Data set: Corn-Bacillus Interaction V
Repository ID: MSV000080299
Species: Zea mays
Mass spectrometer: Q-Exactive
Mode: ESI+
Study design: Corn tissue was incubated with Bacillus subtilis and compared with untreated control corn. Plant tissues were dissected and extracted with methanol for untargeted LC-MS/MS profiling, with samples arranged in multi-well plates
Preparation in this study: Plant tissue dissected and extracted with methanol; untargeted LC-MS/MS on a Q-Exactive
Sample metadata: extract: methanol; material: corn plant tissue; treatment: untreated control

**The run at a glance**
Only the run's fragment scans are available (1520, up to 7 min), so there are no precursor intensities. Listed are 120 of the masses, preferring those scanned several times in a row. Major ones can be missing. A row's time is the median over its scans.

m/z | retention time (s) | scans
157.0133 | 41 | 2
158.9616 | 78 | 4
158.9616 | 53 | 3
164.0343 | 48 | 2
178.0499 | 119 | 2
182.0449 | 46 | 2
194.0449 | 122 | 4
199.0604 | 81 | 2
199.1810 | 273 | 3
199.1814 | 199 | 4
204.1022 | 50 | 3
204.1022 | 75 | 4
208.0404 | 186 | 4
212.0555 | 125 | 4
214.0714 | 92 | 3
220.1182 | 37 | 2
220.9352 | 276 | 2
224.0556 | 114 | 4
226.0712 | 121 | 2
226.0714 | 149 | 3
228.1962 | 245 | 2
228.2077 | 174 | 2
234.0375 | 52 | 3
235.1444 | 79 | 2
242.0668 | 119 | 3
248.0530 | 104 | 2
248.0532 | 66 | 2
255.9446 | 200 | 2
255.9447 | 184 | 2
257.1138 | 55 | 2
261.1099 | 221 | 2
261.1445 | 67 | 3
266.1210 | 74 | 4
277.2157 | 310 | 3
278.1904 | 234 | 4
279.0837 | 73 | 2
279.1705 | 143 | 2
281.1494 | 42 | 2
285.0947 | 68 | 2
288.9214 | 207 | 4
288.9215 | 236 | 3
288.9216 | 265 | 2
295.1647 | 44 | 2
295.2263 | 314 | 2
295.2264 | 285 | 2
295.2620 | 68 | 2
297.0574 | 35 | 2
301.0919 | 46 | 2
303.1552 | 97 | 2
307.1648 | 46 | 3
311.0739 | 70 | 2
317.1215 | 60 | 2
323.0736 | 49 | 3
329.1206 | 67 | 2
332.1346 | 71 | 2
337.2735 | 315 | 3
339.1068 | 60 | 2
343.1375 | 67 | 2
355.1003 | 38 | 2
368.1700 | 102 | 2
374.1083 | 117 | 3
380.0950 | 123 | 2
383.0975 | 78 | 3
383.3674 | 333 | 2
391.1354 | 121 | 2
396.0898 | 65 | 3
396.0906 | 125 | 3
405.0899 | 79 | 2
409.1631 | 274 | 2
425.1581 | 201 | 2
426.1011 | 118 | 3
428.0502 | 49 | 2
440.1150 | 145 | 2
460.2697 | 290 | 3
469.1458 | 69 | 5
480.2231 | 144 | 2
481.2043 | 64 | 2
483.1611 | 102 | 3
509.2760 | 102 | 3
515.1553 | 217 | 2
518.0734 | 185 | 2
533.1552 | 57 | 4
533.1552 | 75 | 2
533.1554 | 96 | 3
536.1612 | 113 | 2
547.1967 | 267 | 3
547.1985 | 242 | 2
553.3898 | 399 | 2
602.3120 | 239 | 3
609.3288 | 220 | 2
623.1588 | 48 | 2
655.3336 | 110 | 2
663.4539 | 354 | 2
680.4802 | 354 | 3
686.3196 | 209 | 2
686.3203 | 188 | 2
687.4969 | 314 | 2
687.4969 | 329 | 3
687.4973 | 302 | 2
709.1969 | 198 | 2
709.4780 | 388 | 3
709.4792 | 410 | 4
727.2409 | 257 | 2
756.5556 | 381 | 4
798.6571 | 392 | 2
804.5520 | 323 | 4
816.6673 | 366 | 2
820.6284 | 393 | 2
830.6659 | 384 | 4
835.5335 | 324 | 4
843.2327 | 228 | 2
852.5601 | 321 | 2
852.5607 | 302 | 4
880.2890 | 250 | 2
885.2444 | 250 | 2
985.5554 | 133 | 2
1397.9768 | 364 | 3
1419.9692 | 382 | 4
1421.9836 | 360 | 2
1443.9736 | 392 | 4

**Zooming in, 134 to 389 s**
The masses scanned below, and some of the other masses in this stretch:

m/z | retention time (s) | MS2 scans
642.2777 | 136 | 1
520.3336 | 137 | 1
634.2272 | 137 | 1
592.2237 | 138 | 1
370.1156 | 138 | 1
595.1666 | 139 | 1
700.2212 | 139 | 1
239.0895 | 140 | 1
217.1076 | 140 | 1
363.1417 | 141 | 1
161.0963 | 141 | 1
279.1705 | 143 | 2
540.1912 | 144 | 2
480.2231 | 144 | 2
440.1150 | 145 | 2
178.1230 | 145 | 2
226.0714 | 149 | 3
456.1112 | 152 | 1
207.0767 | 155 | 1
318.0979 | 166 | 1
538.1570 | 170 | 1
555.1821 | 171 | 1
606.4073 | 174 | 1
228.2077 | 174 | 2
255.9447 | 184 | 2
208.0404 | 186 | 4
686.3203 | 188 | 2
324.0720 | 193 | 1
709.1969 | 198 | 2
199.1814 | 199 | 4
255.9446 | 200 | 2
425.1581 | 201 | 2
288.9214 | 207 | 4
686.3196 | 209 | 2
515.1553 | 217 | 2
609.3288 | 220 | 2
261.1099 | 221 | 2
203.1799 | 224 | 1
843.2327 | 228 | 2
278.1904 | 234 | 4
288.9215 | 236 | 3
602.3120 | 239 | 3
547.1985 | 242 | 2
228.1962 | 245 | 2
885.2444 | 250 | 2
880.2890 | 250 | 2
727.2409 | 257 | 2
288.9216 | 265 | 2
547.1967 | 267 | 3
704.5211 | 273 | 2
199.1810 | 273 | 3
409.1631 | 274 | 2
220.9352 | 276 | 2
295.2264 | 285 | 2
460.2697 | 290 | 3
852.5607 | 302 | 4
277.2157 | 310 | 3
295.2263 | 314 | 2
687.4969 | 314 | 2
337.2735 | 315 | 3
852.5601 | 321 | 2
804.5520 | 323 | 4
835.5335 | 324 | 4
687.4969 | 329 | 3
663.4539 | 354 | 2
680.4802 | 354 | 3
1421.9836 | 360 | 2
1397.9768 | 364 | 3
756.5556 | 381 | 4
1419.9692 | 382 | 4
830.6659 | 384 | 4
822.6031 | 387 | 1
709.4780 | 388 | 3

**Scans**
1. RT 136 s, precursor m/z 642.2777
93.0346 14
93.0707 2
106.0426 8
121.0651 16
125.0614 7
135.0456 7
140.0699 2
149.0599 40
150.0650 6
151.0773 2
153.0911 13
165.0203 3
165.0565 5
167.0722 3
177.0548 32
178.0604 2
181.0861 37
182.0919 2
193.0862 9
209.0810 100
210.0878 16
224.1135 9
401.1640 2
Likely formula C30H40O14 ([M+NH4]+, ion C30H44NO14+). Confidence 0.87.
Assigned peaks:
  121.0651 = C8H9O+
  149.0599 = C9H9O2+
  153.0911 = C9H13O2+
  177.0548 = C10H9O3+
  181.0861 = C10H13O3+
  193.0862 = C11H13O3+
  209.0810 = C11H13O4+
  210.0878 = C11H14O4+•
  224.1135 = C8H18NO6+

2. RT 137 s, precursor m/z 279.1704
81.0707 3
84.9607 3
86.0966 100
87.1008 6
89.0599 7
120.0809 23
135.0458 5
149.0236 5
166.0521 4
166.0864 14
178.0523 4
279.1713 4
Tentatively H-Leu-Phe-OH, CC(C)CC(N)C(=O)NC(Cc1ccccc1)C(=O)O or a related isomer (C15H22N2O3, [M+H]+). Confidence 0.51. Likely class: Carboxylic acids and derivatives.
Assigned peaks:
  86.0966 = C5H12N+
  120.0809 = C8H10N+
  149.0236 = C8H5O3+
  166.0864 = C9H12NO2+
  279.1713 = C15H23N2O3+ precursor

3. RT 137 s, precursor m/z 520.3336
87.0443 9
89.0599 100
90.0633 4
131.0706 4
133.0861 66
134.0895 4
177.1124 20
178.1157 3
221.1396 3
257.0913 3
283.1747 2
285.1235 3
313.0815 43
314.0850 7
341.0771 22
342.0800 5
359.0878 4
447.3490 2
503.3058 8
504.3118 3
[M+NH4]+ of C22H46O12, probably undecaethylene glycol, OCCOCCOCCOCCOCCOCCOCCOCCOCCOCCOCCO. A better scan would help confirm this. Confidence 0.70.
Assigned peaks:
  87.0443 = C4H7O2+
  89.0599 = C4H9O2+ from *CCOCCO
  133.0861 = C6H13O3+ from *CCOCCOCCO
  177.1124 = C8H17O4+ from *CCOCCOCCOCCO
  503.3058 = C22H47O12+ (loss of NH3)
Structure candidates for C22H46O12 [M+NH4]+, most likely first:
  undecaethylene glycol, OCCOCCOCCOCCOCCOCCOCCOCCOCCOCCOCCO, p=0.70
  something else, p=0.30

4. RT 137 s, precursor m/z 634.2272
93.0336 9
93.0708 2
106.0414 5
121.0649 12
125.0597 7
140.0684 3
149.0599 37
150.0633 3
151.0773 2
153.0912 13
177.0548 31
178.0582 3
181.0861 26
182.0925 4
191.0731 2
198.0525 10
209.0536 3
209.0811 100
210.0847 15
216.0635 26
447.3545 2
Small ions: 125.0597 C7H9O2+, 121.0649 C8H9O+, 93.0336 C6H5O+.

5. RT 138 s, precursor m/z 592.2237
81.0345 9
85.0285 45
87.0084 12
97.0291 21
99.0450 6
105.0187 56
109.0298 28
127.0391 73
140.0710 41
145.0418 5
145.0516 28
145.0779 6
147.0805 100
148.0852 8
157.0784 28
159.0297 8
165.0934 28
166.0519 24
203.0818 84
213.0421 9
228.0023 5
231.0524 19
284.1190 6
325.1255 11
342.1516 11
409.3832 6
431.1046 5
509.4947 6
Best ion formula, uncertain: C25H38NO15+. Confidence 0.90.
Assigned peaks:
  85.0285 = C4H5O2+
  87.0084 = C3H3O3+
  97.0291 = C5H5O2+
  99.0450 = C5H7O2+
  105.0187 = C3H5O4+
  127.0391 = C6H7O3+
  147.0805 = C10H11O+
  159.0297 = C6H7O5+
  231.0524 = C12H9NO4+•
  431.1046 = C14H23O15+

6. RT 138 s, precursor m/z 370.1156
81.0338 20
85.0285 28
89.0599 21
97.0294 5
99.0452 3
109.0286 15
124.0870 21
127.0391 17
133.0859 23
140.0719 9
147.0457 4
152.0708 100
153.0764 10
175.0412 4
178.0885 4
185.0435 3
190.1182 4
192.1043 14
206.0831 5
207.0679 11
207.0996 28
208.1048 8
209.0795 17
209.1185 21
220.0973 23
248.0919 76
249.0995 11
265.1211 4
Best ion formula, uncertain: C16H20NO9+. Confidence 0.63.
Assigned peaks:
  81.0338 = C5H5O+
  85.0285 = C4H5O2+
  89.0599 = C4H9O2+
  97.0294 = C5H5O2+
  109.0286 = C6H5O2+
  127.0391 = C6H7O3+
  133.0859 = C6H13O3+
  152.0708 = C8H10NO2+
  207.0679 = C14H9NO+•
  220.0973 = C12H14NO3+
  248.0919 = C13H14NO4+
  249.0995 = C13H15NO4+•

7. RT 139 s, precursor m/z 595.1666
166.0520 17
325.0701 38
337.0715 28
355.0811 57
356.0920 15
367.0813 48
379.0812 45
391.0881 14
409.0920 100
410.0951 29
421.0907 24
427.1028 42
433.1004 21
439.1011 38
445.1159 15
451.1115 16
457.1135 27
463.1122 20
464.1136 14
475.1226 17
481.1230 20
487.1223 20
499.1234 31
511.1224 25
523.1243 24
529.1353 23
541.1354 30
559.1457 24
The ion is C27H31O15+. Confidence 1.00.
Assigned peaks:
  325.0701 = C18H13O6+
  337.0715 = C19H13O6+
  355.0811 = C19H15O7+
  367.0813 = C20H15O7+
  391.0881 = C15H19O12+
  427.1028 = C22H19O9+
  457.1135 = C23H21O10+
  475.1226 = C23H23O11+
  487.1223 = C24H23O11+
  499.1234 = C25H23O11+
  511.1224 = C26H23O11+
  523.1243 = C27H23O11+
  529.1353 = C26H25O12+
  541.1354 = C27H25O12+ (loss of 3 H2O)
  559.1457 = C27H27O13+ (loss of 2 H2O)

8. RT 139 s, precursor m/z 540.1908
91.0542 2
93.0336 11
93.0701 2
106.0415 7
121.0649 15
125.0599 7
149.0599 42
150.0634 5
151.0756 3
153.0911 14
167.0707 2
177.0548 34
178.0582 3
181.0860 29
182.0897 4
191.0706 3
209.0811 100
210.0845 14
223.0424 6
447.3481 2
Small ions: 125.0599 C7H9O2+, 121.0649 C8H9O+, 93.0336 C6H5O+.

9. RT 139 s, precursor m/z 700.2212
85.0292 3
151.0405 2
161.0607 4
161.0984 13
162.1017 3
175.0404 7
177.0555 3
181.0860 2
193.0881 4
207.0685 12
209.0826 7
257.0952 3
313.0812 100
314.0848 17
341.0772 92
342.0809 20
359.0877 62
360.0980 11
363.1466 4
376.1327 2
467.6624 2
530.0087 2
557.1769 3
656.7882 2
Best ion formula, uncertain: C29H38N3O17+. Confidence 0.57.
Assigned peaks:
  161.0607 = C10H9O2+
  207.0685 = C14H9NO+•
  313.0812 = C16H13N2O5+
  341.0772 = C17H13N2O6+
  359.0877 = C17H15N2O7+
  360.0980 = C20H14N3O4+

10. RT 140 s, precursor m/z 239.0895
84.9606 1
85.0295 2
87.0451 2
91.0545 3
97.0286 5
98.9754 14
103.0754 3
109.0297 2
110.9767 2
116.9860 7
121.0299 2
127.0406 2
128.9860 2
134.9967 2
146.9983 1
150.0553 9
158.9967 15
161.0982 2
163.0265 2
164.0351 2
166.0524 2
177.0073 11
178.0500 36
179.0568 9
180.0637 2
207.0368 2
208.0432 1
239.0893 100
The ion is C10H16NaO5+. This ion alone may not settle the call.

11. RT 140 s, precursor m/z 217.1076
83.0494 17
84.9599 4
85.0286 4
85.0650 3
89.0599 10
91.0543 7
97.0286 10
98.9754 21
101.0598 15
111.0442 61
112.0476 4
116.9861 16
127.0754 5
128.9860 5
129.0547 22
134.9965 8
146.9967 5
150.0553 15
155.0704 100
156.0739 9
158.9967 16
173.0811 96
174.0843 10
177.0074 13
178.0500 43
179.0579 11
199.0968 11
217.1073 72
Tentatively Lactone G (AA-DEG), O=C1CCCCC(=O)OCCOCCO1 (C10H16O5, [M+H]+). Confidence 0.60.
Assigned peaks:
  83.0494 = C5H7O+
  89.0599 = C4H9O2+
  91.0543 = C7H7+
  97.0286 = C5H5O2+
  101.0598 = C5H9O2+
  111.0442 = C6H7O2+
  127.0754 = C7H11O2+ (loss of C3H6O3)
  129.0547 = C6H9O3+ (loss of C4H8O2)
  155.0704 = C8H11O3+ (loss of C2H6O2)
  173.0811 = C8H13O4+ (loss of C2H4O)
  199.0968 = C10H15O4+ (loss of H2O)
  217.1073 = C10H17O5+ precursor
Structure candidates for C10H16O5 [M+H]+, most likely first:
  Lactone G (AA-DEG), O=C1CCCCC(=O)OCCOCCO1, p=0.60
  something else, p=0.40

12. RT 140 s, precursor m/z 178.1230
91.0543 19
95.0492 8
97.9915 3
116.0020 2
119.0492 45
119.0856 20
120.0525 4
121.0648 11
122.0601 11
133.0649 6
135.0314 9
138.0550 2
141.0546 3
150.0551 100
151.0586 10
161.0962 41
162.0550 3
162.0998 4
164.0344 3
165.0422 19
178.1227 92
Likely formula C11H15NO ([M+H]+, ion C11H16NO+). Confidence 0.80.
Assigned peaks:
  91.0543 = C7H7+ (loss of C4H9NO)
  95.0492 = C6H7O+ (loss of C5H9N)
  119.0492 = C8H7O+ (loss of C3H9N)
  119.0856 = C9H11+ (loss of C2H5NO)
  121.0648 = C8H9O+ (loss of C3H7N)
  122.0601 = C7H8NO+ (loss of C4H8)
  133.0649 = C9H9O+ (loss of C2H7N)
  161.0962 = C11H13O+ (loss of NH3)
  178.1227 = C11H16NO+ precursor

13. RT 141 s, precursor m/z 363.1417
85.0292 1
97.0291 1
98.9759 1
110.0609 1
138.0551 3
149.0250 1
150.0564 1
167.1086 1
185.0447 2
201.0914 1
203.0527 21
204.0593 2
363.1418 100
Best ion formula, uncertain: C17H24NaO7+. Confidence 0.51.
Assigned peaks:
  85.0292 = C4H5O2+
  185.0447 = C8H9O5+
  203.0527 = C6H12NaO6+
  363.1418 = C17H24NaO7+ precursor

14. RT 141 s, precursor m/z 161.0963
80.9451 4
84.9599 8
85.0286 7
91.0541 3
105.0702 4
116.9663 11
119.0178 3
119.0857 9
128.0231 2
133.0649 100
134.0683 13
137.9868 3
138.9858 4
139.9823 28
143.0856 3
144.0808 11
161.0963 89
Likely formula C11H12O ([M+H]+, ion C11H13O+). Confidence 0.75.
Assigned peaks:
  105.0702 = C8H9+ (loss of C3H4O)
  119.0857 = C9H11+ (loss of C2H2O)
  133.0649 = C9H9O+ (loss of C2H4)
  161.0963 = C11H13O+ precursor

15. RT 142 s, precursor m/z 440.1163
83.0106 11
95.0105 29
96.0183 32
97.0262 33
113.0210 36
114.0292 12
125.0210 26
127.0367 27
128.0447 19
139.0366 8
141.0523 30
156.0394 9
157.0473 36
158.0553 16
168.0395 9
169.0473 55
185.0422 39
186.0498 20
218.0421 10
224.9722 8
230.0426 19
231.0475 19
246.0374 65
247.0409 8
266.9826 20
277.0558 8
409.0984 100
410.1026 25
Likely formula C17H23NO11 ([M+Na]+, ion C17H23NNaO11+). Confidence 0.78.
Assigned peaks:
  83.0106 = C2H4NaO2+
  95.0105 = C3H4NaO2+
  97.0262 = C3H6NaO2+
  113.0210 = C3H6NaO3+
  125.0210 = C4H6NaO3+
  127.0367 = C4H8NaO3+
  139.0366 = C5H8NaO3+
  141.0523 = C5H10NaO3+
  157.0473 = C5H10NaO4+
  169.0473 = C6H10NaO4+
  185.0422 = C6H10NaO5+
  218.0421 = C9H9NNaO4+
  230.0426 = C10H9NNaO4+
  231.0475 = C7H12NaO7+
  246.0374 = C10H9NNaO5+
  277.0558 = C10H13O9+
  409.0984 = C16H20NNaO10+•
Structure candidates for C17H23NO11 [M+Na]+, most likely first:
  HDM2BOA-glucoside, COc1ccc2c(c1OC)OC(OC1OC(CO)C(O)C(O)C1O)C(=O)N2OC, p=0.44
  something else, p=0.56

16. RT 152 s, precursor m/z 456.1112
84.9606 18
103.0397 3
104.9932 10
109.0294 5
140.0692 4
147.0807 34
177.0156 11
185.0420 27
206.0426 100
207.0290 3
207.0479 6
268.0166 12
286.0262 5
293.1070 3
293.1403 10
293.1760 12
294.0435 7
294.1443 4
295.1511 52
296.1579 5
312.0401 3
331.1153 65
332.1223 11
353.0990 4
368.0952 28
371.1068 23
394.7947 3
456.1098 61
The ion is C17H23NNaO12+. This ion alone may not settle the call. Confidence 0.94.
Assigned peaks:
  109.0294 = C6H5O2+
  147.0807 = C10H11O+
  177.0156 = C7H6NaO4+
  185.0420 = C6H10NaO5+
  206.0426 = C8H9NNaO4+
  294.0435 = C7H13NNaO10+
  331.1153 = C16H20NaO6+
  332.1223 = C16H21NaO6+•
  368.0952 = C14H19NNaO9+ (loss of C3H4O3)
  456.1098 = C17H23NNaO12+ precursor

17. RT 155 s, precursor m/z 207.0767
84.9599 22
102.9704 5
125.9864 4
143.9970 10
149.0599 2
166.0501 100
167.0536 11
The ion is C10H11N2O3+. This ion alone may not settle the call. Confidence 0.91.
Assigned peaks:
  166.0501 = C8H8NO3+ (loss of C2H3N)

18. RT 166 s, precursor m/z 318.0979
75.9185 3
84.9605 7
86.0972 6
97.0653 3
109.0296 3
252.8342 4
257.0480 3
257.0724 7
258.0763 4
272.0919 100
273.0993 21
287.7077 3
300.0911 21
Likely formula C16H15NO6 ([M+H]+, ion C16H16NO6+). Confidence 0.94.
Assigned peaks:
  258.0763 = C14H12NO4+ (loss of C2H4O2)
  272.0919 = C15H14NO4+ (loss of CH2O2)
  273.0993 = C15H15NO4+•

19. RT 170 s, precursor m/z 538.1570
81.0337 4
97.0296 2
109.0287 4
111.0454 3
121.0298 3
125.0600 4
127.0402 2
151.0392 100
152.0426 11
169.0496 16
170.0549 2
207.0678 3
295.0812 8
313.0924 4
The ion is C24H28NO13+. Confidence 0.97.
Assigned peaks:
  125.0600 = C7H9O2+
  151.0392 = C8H7O3+
  169.0496 = C8H9O4+
  295.0812 = C14H15O7+

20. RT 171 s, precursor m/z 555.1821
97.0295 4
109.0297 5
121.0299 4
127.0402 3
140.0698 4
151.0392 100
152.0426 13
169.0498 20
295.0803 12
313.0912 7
Likely formula C24H27NO13 ([M+NH4]+, ion C24H31N2O13+). Confidence 0.98.
Assigned peaks:
  140.0698 = C7H10NO2+
  151.0392 = C8H7O3+
  169.0498 = C8H9O4+
  295.0803 = C14H15O7+
  313.0912 = C14H17O8+
Structure candidates for C24H27NO13 [M+NH4]+, most likely first:
  COc1cc(C(=O)OCC2OC(Oc3ccc(C(=O)NCC(=O)O)cc3OC)C(O)C(O)C2O)ccc1O (in silico), p=0.12
  something else, p=0.88

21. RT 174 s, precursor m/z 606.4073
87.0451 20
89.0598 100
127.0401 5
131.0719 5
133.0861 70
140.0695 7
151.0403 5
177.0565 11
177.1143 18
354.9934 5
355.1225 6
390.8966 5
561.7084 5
Best ion formula, uncertain: C27H60NO13+. This spectrum alone may not be enough to confirm it. Confidence 0.58.
Assigned peaks:
  89.0598 = C4H9O2+
  133.0861 = C6H13O3+
  177.0565 = C13H7N+•
  177.1143 = C11H15NO+•

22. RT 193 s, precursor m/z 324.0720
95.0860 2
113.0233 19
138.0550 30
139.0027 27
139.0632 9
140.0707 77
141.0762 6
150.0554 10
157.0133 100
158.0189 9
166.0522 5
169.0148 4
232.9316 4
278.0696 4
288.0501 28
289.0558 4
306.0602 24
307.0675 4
Best ion formula, uncertain: C14H14NO8+. Confidence 0.82.
Assigned peaks:
  113.0233 = C5H5O3+
  138.0550 = C7H8NO2+
  140.0707 = C7H10NO2+
  150.0554 = C8H8NO2+
  157.0133 = C6H5O5+
  288.0501 = C14H10NO6+ (loss of 2 H2O)
  306.0602 = C14H12NO7+ (loss of H2O)

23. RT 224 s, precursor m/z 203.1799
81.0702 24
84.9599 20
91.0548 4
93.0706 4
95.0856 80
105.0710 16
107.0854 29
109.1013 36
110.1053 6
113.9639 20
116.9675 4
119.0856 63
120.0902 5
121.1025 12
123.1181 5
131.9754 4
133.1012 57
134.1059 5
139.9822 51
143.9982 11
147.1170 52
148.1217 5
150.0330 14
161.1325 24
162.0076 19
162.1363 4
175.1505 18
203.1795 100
The ion is C15H23+. Confidence 1.00.
Assigned peaks:
  81.0702 = C6H9+
  91.0548 = C7H7+
  93.0706 = C7H9+
  95.0856 = C7H11+
  107.0854 = C8H11+ (loss of C7H12)
  109.1013 = C8H13+ (loss of C7H10)
  119.0856 = C9H11+ (loss of C6H12)
  133.1012 = C10H13+ (loss of C5H10)
  147.1170 = C11H15+ (loss of C4H8)
  161.1325 = C12H17+ (loss of C3H6)
  203.1795 = C15H23+ precursor

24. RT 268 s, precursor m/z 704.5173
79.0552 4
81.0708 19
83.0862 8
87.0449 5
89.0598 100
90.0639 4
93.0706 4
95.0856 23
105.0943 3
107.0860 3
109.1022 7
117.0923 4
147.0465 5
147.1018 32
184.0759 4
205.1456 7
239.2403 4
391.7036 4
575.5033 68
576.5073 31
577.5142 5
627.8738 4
Best ion formula, uncertain: C34H74NO13+. This spectrum alone may not be enough to confirm it. Confidence 0.53.
Assigned peaks:
  79.0552 = C6H7+
  81.0708 = C6H9+
  83.0862 = C6H11+
  87.0449 = C4H7O2+
  89.0598 = C4H9O2+
  95.0856 = C7H11+
  109.1022 = C8H13+
  147.1018 = C7H15O3+
  184.0759 = C12H10NO+

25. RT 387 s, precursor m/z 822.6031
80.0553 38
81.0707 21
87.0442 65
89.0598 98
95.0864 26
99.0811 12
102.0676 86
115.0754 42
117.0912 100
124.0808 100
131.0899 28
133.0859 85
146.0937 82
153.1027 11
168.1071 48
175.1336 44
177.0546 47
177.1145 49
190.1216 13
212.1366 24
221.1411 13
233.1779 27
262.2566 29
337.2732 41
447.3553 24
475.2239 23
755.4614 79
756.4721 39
Small ions: 153.1027 C8H13N2O+, 133.0859 C6H13O3+, 117.0912 C6H13O2+, 115.0754 C6H11O2+, 99.0811 C6H11O+, 89.0598 C4H9O2+, 87.0442 C4H7O2+. Commonly read as 133.0859 (polyethylene glycol unit), 89.0598 (polyethylene glycol unit), though other structures fit.

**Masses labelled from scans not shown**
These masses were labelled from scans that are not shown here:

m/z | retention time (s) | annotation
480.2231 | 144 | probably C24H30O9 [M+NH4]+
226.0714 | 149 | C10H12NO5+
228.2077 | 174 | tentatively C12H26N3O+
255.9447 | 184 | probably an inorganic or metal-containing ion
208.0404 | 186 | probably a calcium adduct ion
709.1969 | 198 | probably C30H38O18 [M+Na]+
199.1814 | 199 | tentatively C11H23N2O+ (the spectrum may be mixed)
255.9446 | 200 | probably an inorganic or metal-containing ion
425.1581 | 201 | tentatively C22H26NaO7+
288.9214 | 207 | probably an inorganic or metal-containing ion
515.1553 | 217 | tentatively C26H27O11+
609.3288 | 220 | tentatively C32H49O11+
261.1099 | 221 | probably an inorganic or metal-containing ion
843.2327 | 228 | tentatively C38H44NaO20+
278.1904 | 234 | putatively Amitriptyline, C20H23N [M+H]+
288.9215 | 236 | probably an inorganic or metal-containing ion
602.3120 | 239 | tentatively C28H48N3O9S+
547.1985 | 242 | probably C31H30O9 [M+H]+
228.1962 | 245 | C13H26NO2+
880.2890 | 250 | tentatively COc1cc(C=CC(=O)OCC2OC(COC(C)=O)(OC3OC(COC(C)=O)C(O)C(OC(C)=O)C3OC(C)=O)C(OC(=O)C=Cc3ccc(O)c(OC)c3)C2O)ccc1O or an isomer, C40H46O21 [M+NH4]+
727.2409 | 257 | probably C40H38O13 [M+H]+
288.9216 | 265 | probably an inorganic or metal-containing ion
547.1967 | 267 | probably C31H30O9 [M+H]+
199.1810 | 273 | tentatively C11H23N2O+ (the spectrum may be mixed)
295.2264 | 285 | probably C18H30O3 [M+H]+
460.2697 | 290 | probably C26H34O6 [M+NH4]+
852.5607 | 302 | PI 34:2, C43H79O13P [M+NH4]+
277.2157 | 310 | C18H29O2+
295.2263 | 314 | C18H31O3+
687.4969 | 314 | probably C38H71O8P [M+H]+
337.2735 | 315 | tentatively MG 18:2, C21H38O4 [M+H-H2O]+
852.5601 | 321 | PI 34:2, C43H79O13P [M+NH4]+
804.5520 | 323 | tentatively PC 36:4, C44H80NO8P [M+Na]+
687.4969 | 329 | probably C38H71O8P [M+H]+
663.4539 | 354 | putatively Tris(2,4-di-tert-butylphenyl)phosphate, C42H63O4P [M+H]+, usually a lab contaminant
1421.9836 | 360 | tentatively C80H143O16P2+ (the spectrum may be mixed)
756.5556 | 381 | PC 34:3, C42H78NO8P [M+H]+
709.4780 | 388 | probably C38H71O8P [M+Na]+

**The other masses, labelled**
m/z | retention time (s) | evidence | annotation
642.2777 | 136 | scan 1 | probably C30H40O14 [M+NH4]+
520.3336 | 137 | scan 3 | likely undecaethylene glycol, C22H46O12 [M+NH4]+, usually a lab contaminant
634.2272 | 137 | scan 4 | unknown
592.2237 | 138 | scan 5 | tentatively C25H38NO15+
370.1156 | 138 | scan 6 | tentatively C16H20NO9+
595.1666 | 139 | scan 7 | C27H31O15+
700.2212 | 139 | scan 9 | tentatively C29H38N3O17+
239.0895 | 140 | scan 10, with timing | probably [M+Na]+ of the molecule that gives 217.1076 (tentatively Lactone G (AA-DEG)), usually a lab contaminant
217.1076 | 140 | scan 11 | tentatively Lactone G (AA-DEG), C10H16O5 [M+H]+, usually a lab contaminant
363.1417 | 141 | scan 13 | tentatively C17H24NaO7+
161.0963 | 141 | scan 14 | probably C11H12O [M+H]+
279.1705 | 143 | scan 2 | tentatively H-Leu-Phe-OH or an isomer, C15H22N2O3 [M+H]+
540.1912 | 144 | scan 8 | unknown
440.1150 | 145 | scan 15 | probably C17H23NO11 [M+Na]+
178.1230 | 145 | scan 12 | probably C11H15NO [M+H]+
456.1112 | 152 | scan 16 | probably C17H23NNaO12+
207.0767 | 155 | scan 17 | probably C10H11N2O3+
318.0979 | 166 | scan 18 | probably C16H15NO6 [M+H]+
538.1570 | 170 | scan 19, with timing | probably [M+H]+ of the molecule that gives 555.1821 (C24H27NO13)
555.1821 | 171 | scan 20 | probably C24H27NO13 [M+NH4]+
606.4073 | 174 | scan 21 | tentatively C27H60NO13+
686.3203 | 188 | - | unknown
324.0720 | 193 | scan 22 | tentatively C14H14NO8+
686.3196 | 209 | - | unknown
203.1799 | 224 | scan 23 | C15H23+
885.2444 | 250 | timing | probably [M+Na]+ of the molecule that gives 880.2890 (C40H46O21)
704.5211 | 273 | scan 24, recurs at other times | tentatively C34H74NO13+ (perhaps background, or a peak's tail)
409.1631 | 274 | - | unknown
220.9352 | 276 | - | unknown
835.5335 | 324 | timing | probably [M+H]+ of the molecule that gives 852.5601 (PI 34:2)
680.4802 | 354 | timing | probably [M+NH4]+ of the molecule that gives 663.4539 (putatively Tris(2,4-di-tert-butylphenyl)phosphate), usually a lab contaminant
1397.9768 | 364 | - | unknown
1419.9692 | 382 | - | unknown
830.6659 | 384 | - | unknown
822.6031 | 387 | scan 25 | unknown

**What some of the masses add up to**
- At 140 s, 2 masses probably come from one molecule, tentatively Lactone G (AA-DEG) (C10H16O5), usually a lab contaminant: 217.1076 [M+H]+ and 239.0895 [M+Na]+.
- At 171 s, 2 masses probably come from one molecule, C24H27NO13: 555.1821 [M+NH4]+ and 538.1570 [M+H]+.
- At 250 s, 2 masses probably come from one molecule, tentatively COc1cc(C=CC(=O)OCC2OC(COC(C)=O)(OC3OC(COC(C)=O)C(O)C(OC(C)=O)C3OC(C)=O)C(OC(=O)C=Cc3ccc(O)c(OC)c3)C2O)ccc1O or an isomer (C40H46O21): 880.2890 [M+NH4]+ and 885.2444 [M+Na]+.
- At 321 s, 2 masses probably come from one molecule, PI 34:2 (C43H79O13P): 852.5601 [M+NH4]+ and 835.5335 [M+H]+.
- At 354 s, 2 masses probably come from one molecule, putatively Tris(2,4-di-tert-butylphenyl)phosphate (C42H63O4P), usually a lab contaminant: 663.4539 [M+H]+ and 680.4802 [M+NH4]+.